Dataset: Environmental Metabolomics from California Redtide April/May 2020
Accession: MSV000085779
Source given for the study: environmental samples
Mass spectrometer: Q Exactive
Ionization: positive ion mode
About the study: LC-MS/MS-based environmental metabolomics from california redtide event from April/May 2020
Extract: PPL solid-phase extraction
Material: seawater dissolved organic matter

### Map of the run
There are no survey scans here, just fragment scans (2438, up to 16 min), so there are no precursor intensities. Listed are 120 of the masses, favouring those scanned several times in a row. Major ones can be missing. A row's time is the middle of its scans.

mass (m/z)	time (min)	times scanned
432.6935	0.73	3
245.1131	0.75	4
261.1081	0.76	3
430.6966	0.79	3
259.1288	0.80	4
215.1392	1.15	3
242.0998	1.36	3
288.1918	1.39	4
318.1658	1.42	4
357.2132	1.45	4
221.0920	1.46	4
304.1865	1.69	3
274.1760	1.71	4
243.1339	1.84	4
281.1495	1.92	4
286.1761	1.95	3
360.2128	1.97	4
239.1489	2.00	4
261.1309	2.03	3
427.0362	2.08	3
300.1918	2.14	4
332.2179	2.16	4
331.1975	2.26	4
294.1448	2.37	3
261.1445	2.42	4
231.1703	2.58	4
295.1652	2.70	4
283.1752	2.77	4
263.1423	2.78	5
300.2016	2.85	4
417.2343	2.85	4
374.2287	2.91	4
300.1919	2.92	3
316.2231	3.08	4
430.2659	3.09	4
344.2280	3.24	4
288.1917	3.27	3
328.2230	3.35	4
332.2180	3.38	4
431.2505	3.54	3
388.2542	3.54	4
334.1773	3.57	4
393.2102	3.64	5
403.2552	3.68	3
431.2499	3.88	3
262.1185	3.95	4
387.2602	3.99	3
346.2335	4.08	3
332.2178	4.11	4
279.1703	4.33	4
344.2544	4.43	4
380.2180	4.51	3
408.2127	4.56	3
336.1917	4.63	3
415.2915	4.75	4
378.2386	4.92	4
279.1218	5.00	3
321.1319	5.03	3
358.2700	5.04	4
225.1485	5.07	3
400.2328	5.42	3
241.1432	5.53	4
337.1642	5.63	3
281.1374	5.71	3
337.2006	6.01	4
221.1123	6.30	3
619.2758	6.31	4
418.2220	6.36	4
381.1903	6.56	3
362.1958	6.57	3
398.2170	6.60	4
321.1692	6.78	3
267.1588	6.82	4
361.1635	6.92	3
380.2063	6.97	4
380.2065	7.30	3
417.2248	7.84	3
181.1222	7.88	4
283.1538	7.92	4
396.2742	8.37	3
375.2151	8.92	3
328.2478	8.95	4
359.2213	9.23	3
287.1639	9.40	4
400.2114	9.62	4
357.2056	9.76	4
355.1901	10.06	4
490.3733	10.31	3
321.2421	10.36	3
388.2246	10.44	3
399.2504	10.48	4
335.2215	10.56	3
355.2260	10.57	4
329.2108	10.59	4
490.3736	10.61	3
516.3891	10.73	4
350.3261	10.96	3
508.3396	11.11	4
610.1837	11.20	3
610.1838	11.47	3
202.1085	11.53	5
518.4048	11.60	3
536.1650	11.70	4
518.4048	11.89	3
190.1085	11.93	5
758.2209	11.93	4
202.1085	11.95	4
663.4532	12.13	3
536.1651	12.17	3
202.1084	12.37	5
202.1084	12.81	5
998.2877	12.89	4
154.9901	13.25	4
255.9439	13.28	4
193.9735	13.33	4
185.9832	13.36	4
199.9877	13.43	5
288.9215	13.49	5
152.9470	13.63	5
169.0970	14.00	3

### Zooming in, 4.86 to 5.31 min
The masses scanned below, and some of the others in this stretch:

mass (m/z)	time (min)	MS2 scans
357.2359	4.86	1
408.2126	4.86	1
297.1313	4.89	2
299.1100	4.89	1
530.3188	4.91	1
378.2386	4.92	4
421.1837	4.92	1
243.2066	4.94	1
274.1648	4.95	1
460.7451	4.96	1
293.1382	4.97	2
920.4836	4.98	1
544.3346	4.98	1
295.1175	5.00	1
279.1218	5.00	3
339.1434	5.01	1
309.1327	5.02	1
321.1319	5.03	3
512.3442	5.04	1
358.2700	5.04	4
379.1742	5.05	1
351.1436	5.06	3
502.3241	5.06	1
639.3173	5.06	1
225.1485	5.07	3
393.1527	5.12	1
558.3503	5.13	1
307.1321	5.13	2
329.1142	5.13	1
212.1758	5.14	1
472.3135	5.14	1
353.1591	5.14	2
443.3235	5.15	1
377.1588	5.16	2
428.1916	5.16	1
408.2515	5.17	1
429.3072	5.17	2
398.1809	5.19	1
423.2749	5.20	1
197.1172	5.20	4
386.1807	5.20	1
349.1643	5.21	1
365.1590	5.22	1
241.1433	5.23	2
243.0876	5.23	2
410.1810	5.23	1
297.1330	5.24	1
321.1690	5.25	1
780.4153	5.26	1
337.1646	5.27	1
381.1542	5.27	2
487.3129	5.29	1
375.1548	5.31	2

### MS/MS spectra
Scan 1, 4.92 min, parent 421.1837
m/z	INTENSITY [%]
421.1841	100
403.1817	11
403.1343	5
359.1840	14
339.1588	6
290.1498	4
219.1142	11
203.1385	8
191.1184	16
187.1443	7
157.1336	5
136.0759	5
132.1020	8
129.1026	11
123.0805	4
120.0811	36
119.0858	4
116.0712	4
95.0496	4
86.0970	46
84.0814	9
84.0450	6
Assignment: By mass alone: 157.1336 C8H17N2O+, 136.0759 C8H10NO+, 132.1020 C6H14NO2+, 129.1026 C6H13N2O+, 123.0805 C8H11O+, 120.0811 C8H10N+, 119.0858 C9H11+, 116.0712 C5H10NO2+, 95.0496 C6H7O+, 86.0970 C5H12N+, 84.0814 C5H10N+, 84.0450 C4H6NO+.

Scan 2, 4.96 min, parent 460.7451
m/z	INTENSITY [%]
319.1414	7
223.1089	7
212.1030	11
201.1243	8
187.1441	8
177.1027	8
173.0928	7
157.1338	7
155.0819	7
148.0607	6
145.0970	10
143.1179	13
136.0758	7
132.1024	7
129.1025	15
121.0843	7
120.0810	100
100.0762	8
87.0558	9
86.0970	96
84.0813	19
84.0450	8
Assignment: By mass alone: 173.0928 C7H13N2O3+, 157.1338 C8H17N2O+, 155.0819 C7H11N2O2+, 148.0607 C5H10NO4+, 145.0970 C6H13N2O2+, 143.1179 C7H15N2O+, 136.0758 C8H10NO+, 132.1024 C6H14NO2+, 129.1025 C6H13N2O+, 120.0810 C8H10N+, 100.0762 C5H10NO+, 87.0558 C3H7N2O+, 86.0970 C5H12N+, 84.0813 C5H10N+, 84.0450 C4H6NO+.

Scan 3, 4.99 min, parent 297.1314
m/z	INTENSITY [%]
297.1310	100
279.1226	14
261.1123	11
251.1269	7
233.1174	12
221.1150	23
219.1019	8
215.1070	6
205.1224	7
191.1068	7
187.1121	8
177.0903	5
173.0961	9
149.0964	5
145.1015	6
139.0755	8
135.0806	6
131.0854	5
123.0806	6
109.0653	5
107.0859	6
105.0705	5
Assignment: Mass differences fit H2O to 279.1226, CH2O2 to 251.1269. By mass alone: 145.1015 C11H13+, 135.0806 C9H11O+, 131.0854 C10H11+, 123.0806 C8H11O+, 109.0653 C7H9O+, 107.0859 C8H11+, 105.0705 C8H9+.

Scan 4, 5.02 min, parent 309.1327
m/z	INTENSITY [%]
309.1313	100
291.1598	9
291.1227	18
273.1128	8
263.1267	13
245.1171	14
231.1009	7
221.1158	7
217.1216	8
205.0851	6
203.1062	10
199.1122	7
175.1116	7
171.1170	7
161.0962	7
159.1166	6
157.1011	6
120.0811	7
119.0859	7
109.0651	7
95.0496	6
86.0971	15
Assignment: Mass differences fit H2O to 291.1227, 2 H2O to 273.1128, CH2O2 to 263.1267, CH2O2 + H2O to 245.1171. By mass alone: 171.1170 C13H15+, 159.1166 C12H15+, 157.1011 C12H13+, 120.0811 C8H10N+, 119.0859 C9H11+, 109.0651 C7H9O+, 95.0496 C6H7O+, 86.0971 C5H12N+.

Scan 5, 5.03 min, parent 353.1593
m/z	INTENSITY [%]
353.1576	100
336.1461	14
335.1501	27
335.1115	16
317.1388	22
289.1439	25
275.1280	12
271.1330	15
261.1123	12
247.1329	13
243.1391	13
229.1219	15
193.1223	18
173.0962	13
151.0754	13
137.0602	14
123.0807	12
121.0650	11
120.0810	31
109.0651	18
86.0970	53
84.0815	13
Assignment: Mass differences fit H2O to 335.1501, 2 H2O to 317.1388, CH2O2 + H2O to 289.1439, C6H12O6 to 173.0962. By mass alone: 137.0602 C8H9O2+, 123.0807 C8H11O+, 121.0650 C8H9O+, 120.0810 C8H10N+, 109.0651 C7H9O+, 86.0970 C5H12N+, 84.0815 C5H10N+.

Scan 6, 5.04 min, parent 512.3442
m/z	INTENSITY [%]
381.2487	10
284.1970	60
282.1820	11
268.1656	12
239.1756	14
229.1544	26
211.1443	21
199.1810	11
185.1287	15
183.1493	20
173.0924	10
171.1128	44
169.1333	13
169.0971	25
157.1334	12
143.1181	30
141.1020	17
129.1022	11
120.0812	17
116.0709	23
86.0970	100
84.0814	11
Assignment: Ion formula probably C25H46N5O6+. A better scan would help confirm this.
Peaks:
- 84.0814 = C5H10N+
- 86.0970 = C5H12N+
- 116.0709 = C5H10NO2+
- 120.0812 = C8H10N+
- 129.1022 = C6H13N2O+
- 141.1020 = C7H13N2O+
- 143.1181 = C7H15N2O+
- 157.1334 = C8H17N2O+
- 169.0971 = C8H13N2O2+
- 169.1333 = C9H17N2O+
- 171.1128 = C8H15N2O2+
- 173.0924 = C7H13N2O3+
- 183.1493 = C10H19N2O+
- 185.1287 = C9H17N2O2+
- 199.1810 = C11H23N2O+
- 211.1443 = C11H19N2O2+
- 229.1544 = C11H21N2O3+
- 239.1756 = C13H23N2O2+
- 268.1656 = C13H22N3O3+
- 282.1820 = C14H24N3O3+
- 284.1970 = C14H26N3O3+
- 381.2487 = C19H33N4O4+

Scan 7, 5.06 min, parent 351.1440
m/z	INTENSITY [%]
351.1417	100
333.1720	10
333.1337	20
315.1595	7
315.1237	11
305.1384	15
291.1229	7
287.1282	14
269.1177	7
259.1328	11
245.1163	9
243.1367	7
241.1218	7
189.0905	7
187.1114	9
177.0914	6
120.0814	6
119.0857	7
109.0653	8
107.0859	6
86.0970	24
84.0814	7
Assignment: Mass differences fit H2O to 333.1337, 2 H2O to 315.1237, CH2O2 to 305.1384, CH2O2 + H2O to 287.1282. By mass alone: 120.0814 C8H10N+, 119.0857 C9H11+, 109.0653 C7H9O+, 107.0859 C8H11+, 86.0970 C5H12N+, 84.0814 C5H10N+.

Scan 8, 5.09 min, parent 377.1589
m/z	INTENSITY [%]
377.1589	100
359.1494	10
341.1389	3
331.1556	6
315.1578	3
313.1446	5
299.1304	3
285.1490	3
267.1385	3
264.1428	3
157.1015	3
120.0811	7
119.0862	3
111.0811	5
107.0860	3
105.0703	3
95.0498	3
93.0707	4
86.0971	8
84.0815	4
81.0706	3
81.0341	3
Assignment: Mass differences fit H2O to 359.1494, 2 H2O to 341.1389, CH2O2 + H2O to 313.1446. By mass alone: 157.1015 C12H13+, 120.0811 C8H10N+, 119.0862 C9H11+, 111.0811 C7H11O+, 107.0860 C8H11+, 105.0703 C8H9+, 95.0498 C6H7O+, 93.0707 C7H9+, 86.0971 C5H12N+, 84.0815 C5H10N+, 81.0706 C6H9+, 81.0341 C5H5O+.

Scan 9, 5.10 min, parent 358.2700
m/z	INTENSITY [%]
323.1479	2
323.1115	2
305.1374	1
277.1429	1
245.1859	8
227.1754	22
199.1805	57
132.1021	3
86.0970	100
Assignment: Likely formula C18H35N3O4 ([M+H]+, ion C18H36N3O4+).
Structure candidates for C18H35N3O4 [M+H]+, most likely first:
- 15% Leu-leu-leu, CC(C)CC(N)C(=O)NC(CC(C)C)C(=O)NC(CC(C)C)C(=O)O
- 4% Ile-Ile-Ile, CCC(C)C(N)C(=O)NC(C(=O)NC(C(=O)O)C(C)CC)C(C)CC
- 81% none of these
Peaks:
- 86.0970 = C5H12N+
- 199.1805 = C11H23N2O+
- 227.1754 = C12H23N2O2+
- 245.1859 = C12H25N2O3+

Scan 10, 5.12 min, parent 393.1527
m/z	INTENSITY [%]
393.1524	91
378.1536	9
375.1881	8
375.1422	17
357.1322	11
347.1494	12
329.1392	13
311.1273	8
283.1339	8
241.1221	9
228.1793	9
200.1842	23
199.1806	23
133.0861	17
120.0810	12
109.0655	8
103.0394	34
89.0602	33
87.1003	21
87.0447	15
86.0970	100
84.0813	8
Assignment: Mass differences fit H2O to 375.1422, 2 H2O to 357.1322. By mass alone: 133.0861 C6H13O3+, 120.0810 C8H10N+, 109.0655 C7H9O+, 103.0394 C4H7O3+, 89.0602 C4H9O2+, 87.0447 C4H7O2+, 86.0970 C5H12N+, 84.0813 C5H10N+. Ranked ion formulas (unconfirmed): C14H26N4O7P+, score 0.21.

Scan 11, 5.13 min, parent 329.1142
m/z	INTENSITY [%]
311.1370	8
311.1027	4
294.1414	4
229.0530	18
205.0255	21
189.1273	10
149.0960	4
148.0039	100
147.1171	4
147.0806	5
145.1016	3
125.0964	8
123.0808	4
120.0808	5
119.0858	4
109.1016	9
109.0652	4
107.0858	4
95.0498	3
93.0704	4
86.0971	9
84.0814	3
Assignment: Ion formula probably C12H22N2NaO5S+.
Structure candidates for C12H22N2O5S [M+Na]+, most likely first:
- 18% CCCCCC=CC(=O)NCC(=O)NCCS(=O)(=O)O (in silico)
- 82% none of these
Peaks:
- 86.0971 = C5H12N+
- 109.0652 = C7H9O+
- 109.1016 = C8H13+
- 120.0808 = C8H10N+
- 125.0964 = C8H13O+
- 147.0806 = C10H11O+
- 147.1171 = C11H15+
- 205.0255 = C4H10N2NaO4S+
- 229.0530 = C10H13O4S+

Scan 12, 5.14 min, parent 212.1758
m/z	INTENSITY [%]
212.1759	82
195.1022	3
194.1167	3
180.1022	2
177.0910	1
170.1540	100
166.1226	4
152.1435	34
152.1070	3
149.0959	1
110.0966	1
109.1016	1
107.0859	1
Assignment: Likely formula C11H21N3O ([M+H]+, ion C11H22N3O+).
Peaks:
- 152.1435 = C10H18N+ (CH4N2O lost)
- 166.1226 = C10H16NO+ (CH6N2 lost)
- 170.1540 = C10H20NO+ (CH2N2 lost)
- 212.1759 = C11H22N3O+ precursor

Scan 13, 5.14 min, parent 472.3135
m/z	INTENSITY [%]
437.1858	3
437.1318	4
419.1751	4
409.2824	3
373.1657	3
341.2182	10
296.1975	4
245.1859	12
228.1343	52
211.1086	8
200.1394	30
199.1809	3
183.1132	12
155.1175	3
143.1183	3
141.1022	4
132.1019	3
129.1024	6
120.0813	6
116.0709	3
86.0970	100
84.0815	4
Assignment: Likely formula C22H41N5O6 ([M+H]+, ion C22H42N5O6+).
Peaks:
- 84.0815 = C5H10N+
- 86.0970 = C5H12N+
- 120.0813 = C8H10N+
- 129.1024 = C6H13N2O+
- 183.1132 = C9H15N2O2+
- 200.1394 = C9H18N3O2+
- 211.1086 = C10H15N2O3+
- 228.1343 = C10H18N3O3+
- 245.1859 = C12H25N2O3+
- 296.1975 = C15H26N3O3+
- 341.2182 = C16H29N4O4+

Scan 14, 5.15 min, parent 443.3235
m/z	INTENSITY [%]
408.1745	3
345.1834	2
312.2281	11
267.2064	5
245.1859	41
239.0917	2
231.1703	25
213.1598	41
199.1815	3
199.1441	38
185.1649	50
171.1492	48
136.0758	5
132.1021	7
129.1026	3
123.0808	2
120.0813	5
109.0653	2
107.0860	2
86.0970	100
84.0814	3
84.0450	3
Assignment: Likely formula C22H42N4O5 ([M+H]+, ion C22H43N4O5+).
Peaks:
- 86.0970 = C5H12N+
- 120.0813 = C8H10N+
- 132.1021 = C6H14NO2+
- 136.0758 = C8H10NO+
- 171.1492 = C9H19N2O+
- 185.1649 = C10H21N2O+
- 199.1441 = C10H19N2O2+
- 213.1598 = C11H21N2O2+
- 231.1703 = C11H23N2O3+
- 245.1859 = C12H25N2O3+
- 267.2064 = C15H27N2O2+
- 312.2281 = C16H30N3O3+

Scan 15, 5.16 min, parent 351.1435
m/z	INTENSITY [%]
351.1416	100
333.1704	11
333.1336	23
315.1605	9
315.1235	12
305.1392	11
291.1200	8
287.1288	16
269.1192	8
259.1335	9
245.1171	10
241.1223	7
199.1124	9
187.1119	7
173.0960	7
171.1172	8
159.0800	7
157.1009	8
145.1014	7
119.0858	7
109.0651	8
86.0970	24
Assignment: Mass differences fit H2O to 333.1336, 2 H2O to 315.1235, CH2O2 to 305.1392, CH2O2 + H2O to 287.1288. By mass alone: 171.1172 C13H15+, 157.1009 C12H13+, 145.1014 C11H13+, 119.0858 C9H11+, 109.0651 C7H9O+, 86.0970 C5H12N+.

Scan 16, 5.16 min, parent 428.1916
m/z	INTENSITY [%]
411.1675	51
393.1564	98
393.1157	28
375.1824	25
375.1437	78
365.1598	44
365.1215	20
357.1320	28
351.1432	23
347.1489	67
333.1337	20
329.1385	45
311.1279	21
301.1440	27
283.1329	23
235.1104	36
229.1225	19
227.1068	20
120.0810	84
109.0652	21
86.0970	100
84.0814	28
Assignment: The ion is C20H30NO9+.
Peaks:
- 109.0652 = C7H9O+
- 227.1068 = C15H15O2+
- 229.1225 = C15H17O2+
- 283.1329 = C18H19O3+
- 301.1440 = C18H21O4+
- 311.1279 = C19H19O4+
- 329.1385 = C19H21O5+
- 333.1337 = C18H21O6+
- 347.1489 = C19H23O6+
- 351.1432 = C18H23O7+ (C2H7NO2 lost)
- 365.1598 = C19H25O7+ (CH5NO2 lost)
- 375.1437 = C20H23O7+ (2 H2O + NH3 lost)
- 393.1564 = C20H25O8+ (H2O + NH3 lost)

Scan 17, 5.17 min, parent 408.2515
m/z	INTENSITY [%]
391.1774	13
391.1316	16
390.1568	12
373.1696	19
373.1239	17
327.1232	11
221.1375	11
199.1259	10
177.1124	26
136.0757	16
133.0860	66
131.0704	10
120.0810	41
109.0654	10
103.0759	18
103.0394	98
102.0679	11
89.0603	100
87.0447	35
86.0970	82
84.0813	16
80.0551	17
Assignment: By mass alone: 136.0757 C8H10NO+, 133.0860 C6H13O3+, 131.0704 C6H11O3+, 120.0810 C8H10N+, 109.0654 C7H9O+, 103.0759 C5H11O2+, 103.0394 C4H7O3+, 89.0603 C4H9O2+, 87.0447 C4H7O2+, 86.0970 C5H12N+, 84.0813 C5H10N+. Ranked ion formulas (unconfirmed): C19H39NO6P+, score 0.08.

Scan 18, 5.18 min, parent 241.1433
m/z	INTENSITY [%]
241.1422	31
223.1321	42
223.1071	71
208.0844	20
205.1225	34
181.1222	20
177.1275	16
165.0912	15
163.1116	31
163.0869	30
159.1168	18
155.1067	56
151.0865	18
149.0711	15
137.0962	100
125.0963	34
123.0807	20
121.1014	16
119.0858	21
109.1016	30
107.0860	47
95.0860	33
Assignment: Likely formula C13H20O4 ([M+H]+, ion C13H21O4+).
Peaks:
- 95.0860 = C7H11+
- 107.0860 = C8H11+
- 109.1016 = C8H13+
- 119.0858 = C9H11+
- 121.1014 = C9H13+
- 123.0807 = C8H11O+
- 125.0963 = C8H13O+
- 137.0962 = C9H13O+
- 155.1067 = C9H15O2+ (C4H6O2 lost)
- 159.1168 = C12H15+
- 163.1116 = C11H15O+ (C2H6O3 lost)
- 165.0912 = C10H13O2+ (C3H8O2 lost)
- 177.1275 = C12H17O+ (CH2O2 + H2O lost)
- 181.1222 = C11H17O2+ (C2H4O2 lost)
- 205.1225 = C13H17O2+ (2 H2O lost)
- 241.1422 = C13H21O4+ precursor

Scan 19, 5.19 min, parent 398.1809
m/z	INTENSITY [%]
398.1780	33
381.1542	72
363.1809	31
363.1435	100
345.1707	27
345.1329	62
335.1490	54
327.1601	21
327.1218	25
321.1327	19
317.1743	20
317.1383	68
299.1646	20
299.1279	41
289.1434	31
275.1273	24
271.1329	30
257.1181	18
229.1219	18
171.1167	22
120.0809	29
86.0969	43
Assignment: The ion is C19H28NO8+.
Peaks:
- 171.1167 = C13H15+
- 229.1219 = C15H17O2+
- 257.1181 = C16H17O3+
- 271.1329 = C17H19O3+
- 275.1273 = C16H19O4+
- 289.1434 = C17H21O4+
- 299.1279 = C18H19O4+
- 317.1383 = C18H21O5+
- 321.1327 = C17H21O6+ (C2H7NO2 lost)
- 327.1218 = C19H19O5+
- 335.1490 = C18H23O6+ (CH5NO2 lost)
- 345.1329 = C19H21O6+ (2 H2O + NH3 lost)
- 363.1435 = C19H23O7+ (H2O + NH3 lost)
- 381.1542 = C19H25O8+ (NH3 lost)
- 398.1780 = C19H28NO8+ precursor

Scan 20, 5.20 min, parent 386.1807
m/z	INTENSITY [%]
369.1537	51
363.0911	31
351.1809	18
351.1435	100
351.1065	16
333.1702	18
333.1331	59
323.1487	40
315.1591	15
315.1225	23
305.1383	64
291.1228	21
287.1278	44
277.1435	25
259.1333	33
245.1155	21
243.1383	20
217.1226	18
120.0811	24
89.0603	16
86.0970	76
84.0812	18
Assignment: The ion is C18H28NO8+.
Peaks:
- 89.0603 = C4H9O2+
- 217.1226 = C14H17O2+
- 243.1383 = C16H19O2+
- 259.1333 = C16H19O3+
- 277.1435 = C16H21O4+
- 287.1278 = C17H19O4+
- 291.1228 = C16H19O5+
- 305.1383 = C17H21O5+
- 315.1225 = C18H19O5+
- 323.1487 = C17H23O6+ (CH5NO2 lost)
- 333.1331 = C18H21O6+ (2 H2O + NH3 lost)
- 351.1435 = C18H23O7+ (H2O + NH3 lost)
- 369.1537 = C18H25O8+ (NH3 lost)

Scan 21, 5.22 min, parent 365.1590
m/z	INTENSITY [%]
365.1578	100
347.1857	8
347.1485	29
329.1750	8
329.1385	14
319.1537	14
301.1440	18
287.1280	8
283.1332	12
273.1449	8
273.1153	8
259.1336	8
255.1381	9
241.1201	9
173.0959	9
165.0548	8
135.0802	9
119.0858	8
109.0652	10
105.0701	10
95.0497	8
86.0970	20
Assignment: Mass differences fit H2O to 347.1485, 2 H2O to 329.1385, CH2O2 to 319.1537, CH2O2 + H2O to 301.1440. By mass alone: 119.0858 C9H11+, 109.0652 C7H9O+, 105.0701 C8H9+, 95.0497 C6H7O+, 86.0970 C5H12N+.

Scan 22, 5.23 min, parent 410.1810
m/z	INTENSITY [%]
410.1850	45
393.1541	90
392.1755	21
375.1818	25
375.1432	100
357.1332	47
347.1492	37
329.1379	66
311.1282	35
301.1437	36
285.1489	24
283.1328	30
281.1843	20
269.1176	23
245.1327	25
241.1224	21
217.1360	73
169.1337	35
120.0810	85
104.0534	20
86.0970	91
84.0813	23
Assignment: The ion is C20H28NO8+.
Peaks:
- 241.1224 = C16H17O2+
- 245.1327 = C19H17+
- 269.1176 = C17H17O3+
- 283.1328 = C18H19O3+
- 285.1489 = C18H21O3+
- 301.1437 = C18H21O4+
- 311.1282 = C19H19O4+
- 329.1379 = C19H21O5+
- 347.1492 = C19H23O6+ (CH5NO2 lost)
- 357.1332 = C20H21O6+ (2 H2O + NH3 lost)
- 375.1432 = C20H23O7+ (H2O + NH3 lost)
- 393.1541 = C20H25O8+ (NH3 lost)
- 410.1850 = C20H28NO8+ precursor

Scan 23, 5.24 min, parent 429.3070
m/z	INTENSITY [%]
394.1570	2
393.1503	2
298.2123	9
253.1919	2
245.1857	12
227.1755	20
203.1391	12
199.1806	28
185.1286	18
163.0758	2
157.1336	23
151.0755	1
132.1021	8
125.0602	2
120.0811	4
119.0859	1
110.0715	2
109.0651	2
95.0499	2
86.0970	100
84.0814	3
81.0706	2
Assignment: Likely formula C21H40N4O5 ([M+H]+, ion C21H41N4O5+). Likely class: Polypeptides.
Peaks:
- 86.0970 = C5H12N+
- 132.1021 = C6H14NO2+
- 157.1336 = C8H17N2O+
- 185.1286 = C9H17N2O2+
- 199.1806 = C11H23N2O+
- 203.1391 = C9H19N2O3+
- 227.1755 = C12H23N2O2+
- 245.1857 = C12H25N2O3+
- 298.2123 = C15H28N3O3+

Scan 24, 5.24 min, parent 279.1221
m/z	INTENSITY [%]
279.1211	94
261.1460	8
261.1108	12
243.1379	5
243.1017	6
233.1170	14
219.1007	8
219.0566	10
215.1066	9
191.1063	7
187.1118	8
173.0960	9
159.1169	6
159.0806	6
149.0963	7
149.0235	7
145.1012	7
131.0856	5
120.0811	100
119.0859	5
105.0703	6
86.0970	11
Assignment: Mass differences fit CH2O2 to 233.1170. By mass alone: 159.1169 C12H15+, 149.0963 C10H13O+, 145.1012 C11H13+, 131.0856 C10H11+, 120.0811 C8H10N+, 119.0859 C9H11+, 105.0703 C8H9+, 86.0970 C5H12N+.

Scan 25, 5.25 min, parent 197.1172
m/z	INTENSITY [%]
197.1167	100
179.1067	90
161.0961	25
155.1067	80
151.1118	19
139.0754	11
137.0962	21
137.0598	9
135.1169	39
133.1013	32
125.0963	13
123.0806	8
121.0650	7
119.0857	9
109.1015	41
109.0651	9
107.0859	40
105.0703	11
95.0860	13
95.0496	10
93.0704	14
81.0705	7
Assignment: [M+H]+ of C11H16O3; best candidate, uncertain: Loliolide, CC1(C)CC(O)CC2(C)OC(=O)C=C12.
Structure candidates for C11H16O3 [M+H]+, most likely first:
- 54% Loliolide, CC1(C)CC(O)CC2(C)OC(=O)C=C12
- 3% 2-acetyl-4,4,6-trimethylcyclohexane-1,3-dione, CC(=O)C1C(=O)C(C)CC(C)(C)C1=O
- 43% none of these
Peaks:
- 81.0705 = C6H9+
- 93.0704 = C7H9+
- 95.0496 = C6H7O+
- 95.0860 = C7H11+
- 105.0703 = C8H9+ (C3H8O3 lost)
- 107.0859 = C8H11+ (C3H6O3 lost)
- 109.0651 = C7H9O+ (C4H8O2 lost)
- 109.1015 = C8H13+ (C3H4O3 lost)
- 119.0857 = C9H11+ (C2H6O3 lost)
- 121.0650 = C8H9O+ (C3H8O2 lost)
- 123.0806 = C8H11O+ (C3H6O2 lost)
- 125.0963 = C8H13O+ (C3H4O2 lost)
- 133.1013 = C10H13+ (CH2O2 + H2O lost)
- 135.1169 = C10H15+ (CH2O3 lost)
- 137.0598 = C8H9O2+ (C3H8O lost)
- 137.0962 = C9H13O+ (C2H4O2 lost)
- 139.0754 = C8H11O2+ (C3H6O lost)
- 151.1118 = C10H15O+ (CH2O2 lost)
- 155.1067 = C9H15O2+ (C2H2O lost)
- 161.0961 = C11H13O+ (2 H2O lost)
- 179.1067 = C11H15O2+ (H2O lost)
- 197.1167 = C11H17O3+ precursor

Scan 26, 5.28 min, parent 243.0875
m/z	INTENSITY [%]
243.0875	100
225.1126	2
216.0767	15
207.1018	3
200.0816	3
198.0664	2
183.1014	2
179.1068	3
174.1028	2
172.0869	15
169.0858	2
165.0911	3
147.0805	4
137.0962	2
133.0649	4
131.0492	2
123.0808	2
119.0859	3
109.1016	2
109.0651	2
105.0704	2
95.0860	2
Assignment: [M+H]+ of C12H10N4O2; best candidate, uncertain: lumichrome, Cc1cc2nc3[nH]c(=O)[nH]c(=O)c3nc2cc1C. Likely class: Pteridines and derivatives.
Structure candidates for C12H10N4O2 [M+H]+, most likely first:
- 61% lumichrome, Cc1cc2nc3[nH]c(=O)[nH]c(=O)c3nc2cc1C
- 39% none of these
Peaks:
- 105.0704 = C8H9+
- 119.0859 = C9H11+
- 131.0492 = C9H7O+
- 133.0649 = C9H9O+
- 147.0805 = C10H11O+ (C2N4O lost)
- 172.0869 = C10H10N3+ (C2HNO2 lost)
- 198.0664 = C11H8N3O+ (CH3NO lost)
- 200.0816 = C11H10N3O+ (HNCO lost)
- 216.0767 = C11H10N3O2+ (HCN lost)
- 243.0875 = C12H11N4O2+ precursor

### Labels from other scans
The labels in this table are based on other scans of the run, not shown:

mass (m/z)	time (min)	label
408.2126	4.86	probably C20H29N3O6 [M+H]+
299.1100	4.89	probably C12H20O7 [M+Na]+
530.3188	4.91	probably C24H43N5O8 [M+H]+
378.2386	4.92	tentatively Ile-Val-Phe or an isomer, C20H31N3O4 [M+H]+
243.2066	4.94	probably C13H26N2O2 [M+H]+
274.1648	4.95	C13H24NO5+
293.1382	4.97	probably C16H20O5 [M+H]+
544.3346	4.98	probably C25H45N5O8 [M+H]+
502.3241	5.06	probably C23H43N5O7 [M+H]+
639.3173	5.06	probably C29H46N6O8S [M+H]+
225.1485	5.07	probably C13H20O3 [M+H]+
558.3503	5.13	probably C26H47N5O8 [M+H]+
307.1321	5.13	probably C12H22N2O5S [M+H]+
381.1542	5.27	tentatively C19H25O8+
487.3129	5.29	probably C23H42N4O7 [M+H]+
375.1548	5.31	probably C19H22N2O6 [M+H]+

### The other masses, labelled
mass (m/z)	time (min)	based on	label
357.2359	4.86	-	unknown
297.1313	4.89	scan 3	unknown
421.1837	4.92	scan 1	unknown
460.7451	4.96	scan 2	unknown
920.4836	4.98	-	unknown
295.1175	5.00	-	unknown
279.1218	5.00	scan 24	unknown
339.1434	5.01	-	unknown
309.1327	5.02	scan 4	unknown
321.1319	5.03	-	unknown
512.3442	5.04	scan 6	tentatively C25H46N5O6+
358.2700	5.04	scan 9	probably C18H35N3O4 [M+H]+
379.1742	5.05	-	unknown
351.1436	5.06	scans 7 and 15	unknown
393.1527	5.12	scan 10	unknown
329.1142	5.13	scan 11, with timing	probably [M+Na]+ of the molecule that gives 307.1321 (C12H22N2O5S)
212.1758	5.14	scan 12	probably C11H21N3O [M+H]+
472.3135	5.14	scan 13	probably C22H41N5O6 [M+H]+
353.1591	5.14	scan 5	unknown
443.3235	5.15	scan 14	probably C22H42N4O5 [M+H]+
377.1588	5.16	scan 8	unknown
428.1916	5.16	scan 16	C20H30NO9+
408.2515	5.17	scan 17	unknown
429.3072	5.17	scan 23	probably C21H40N4O5 [M+H]+
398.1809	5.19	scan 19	C19H28NO8+
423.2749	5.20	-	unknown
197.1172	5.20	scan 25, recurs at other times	tentatively Loliolide, C11H16O3 [M+H]+ (perhaps background, or a peak's tail)
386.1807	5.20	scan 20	C18H28NO8+
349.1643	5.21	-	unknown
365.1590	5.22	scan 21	unknown
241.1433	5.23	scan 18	probably C13H20O4 [M+H]+
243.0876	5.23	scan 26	tentatively lumichrome, C12H10N4O2 [M+H]+
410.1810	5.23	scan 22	C20H28NO8+
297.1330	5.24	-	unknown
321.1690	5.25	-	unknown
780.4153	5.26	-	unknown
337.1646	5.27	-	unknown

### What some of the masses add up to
- At 5.13 min, 2 masses probably come from one molecule, C12H22N2O5S: 307.1321 [M+H]+ and 329.1142 [M+Na]+.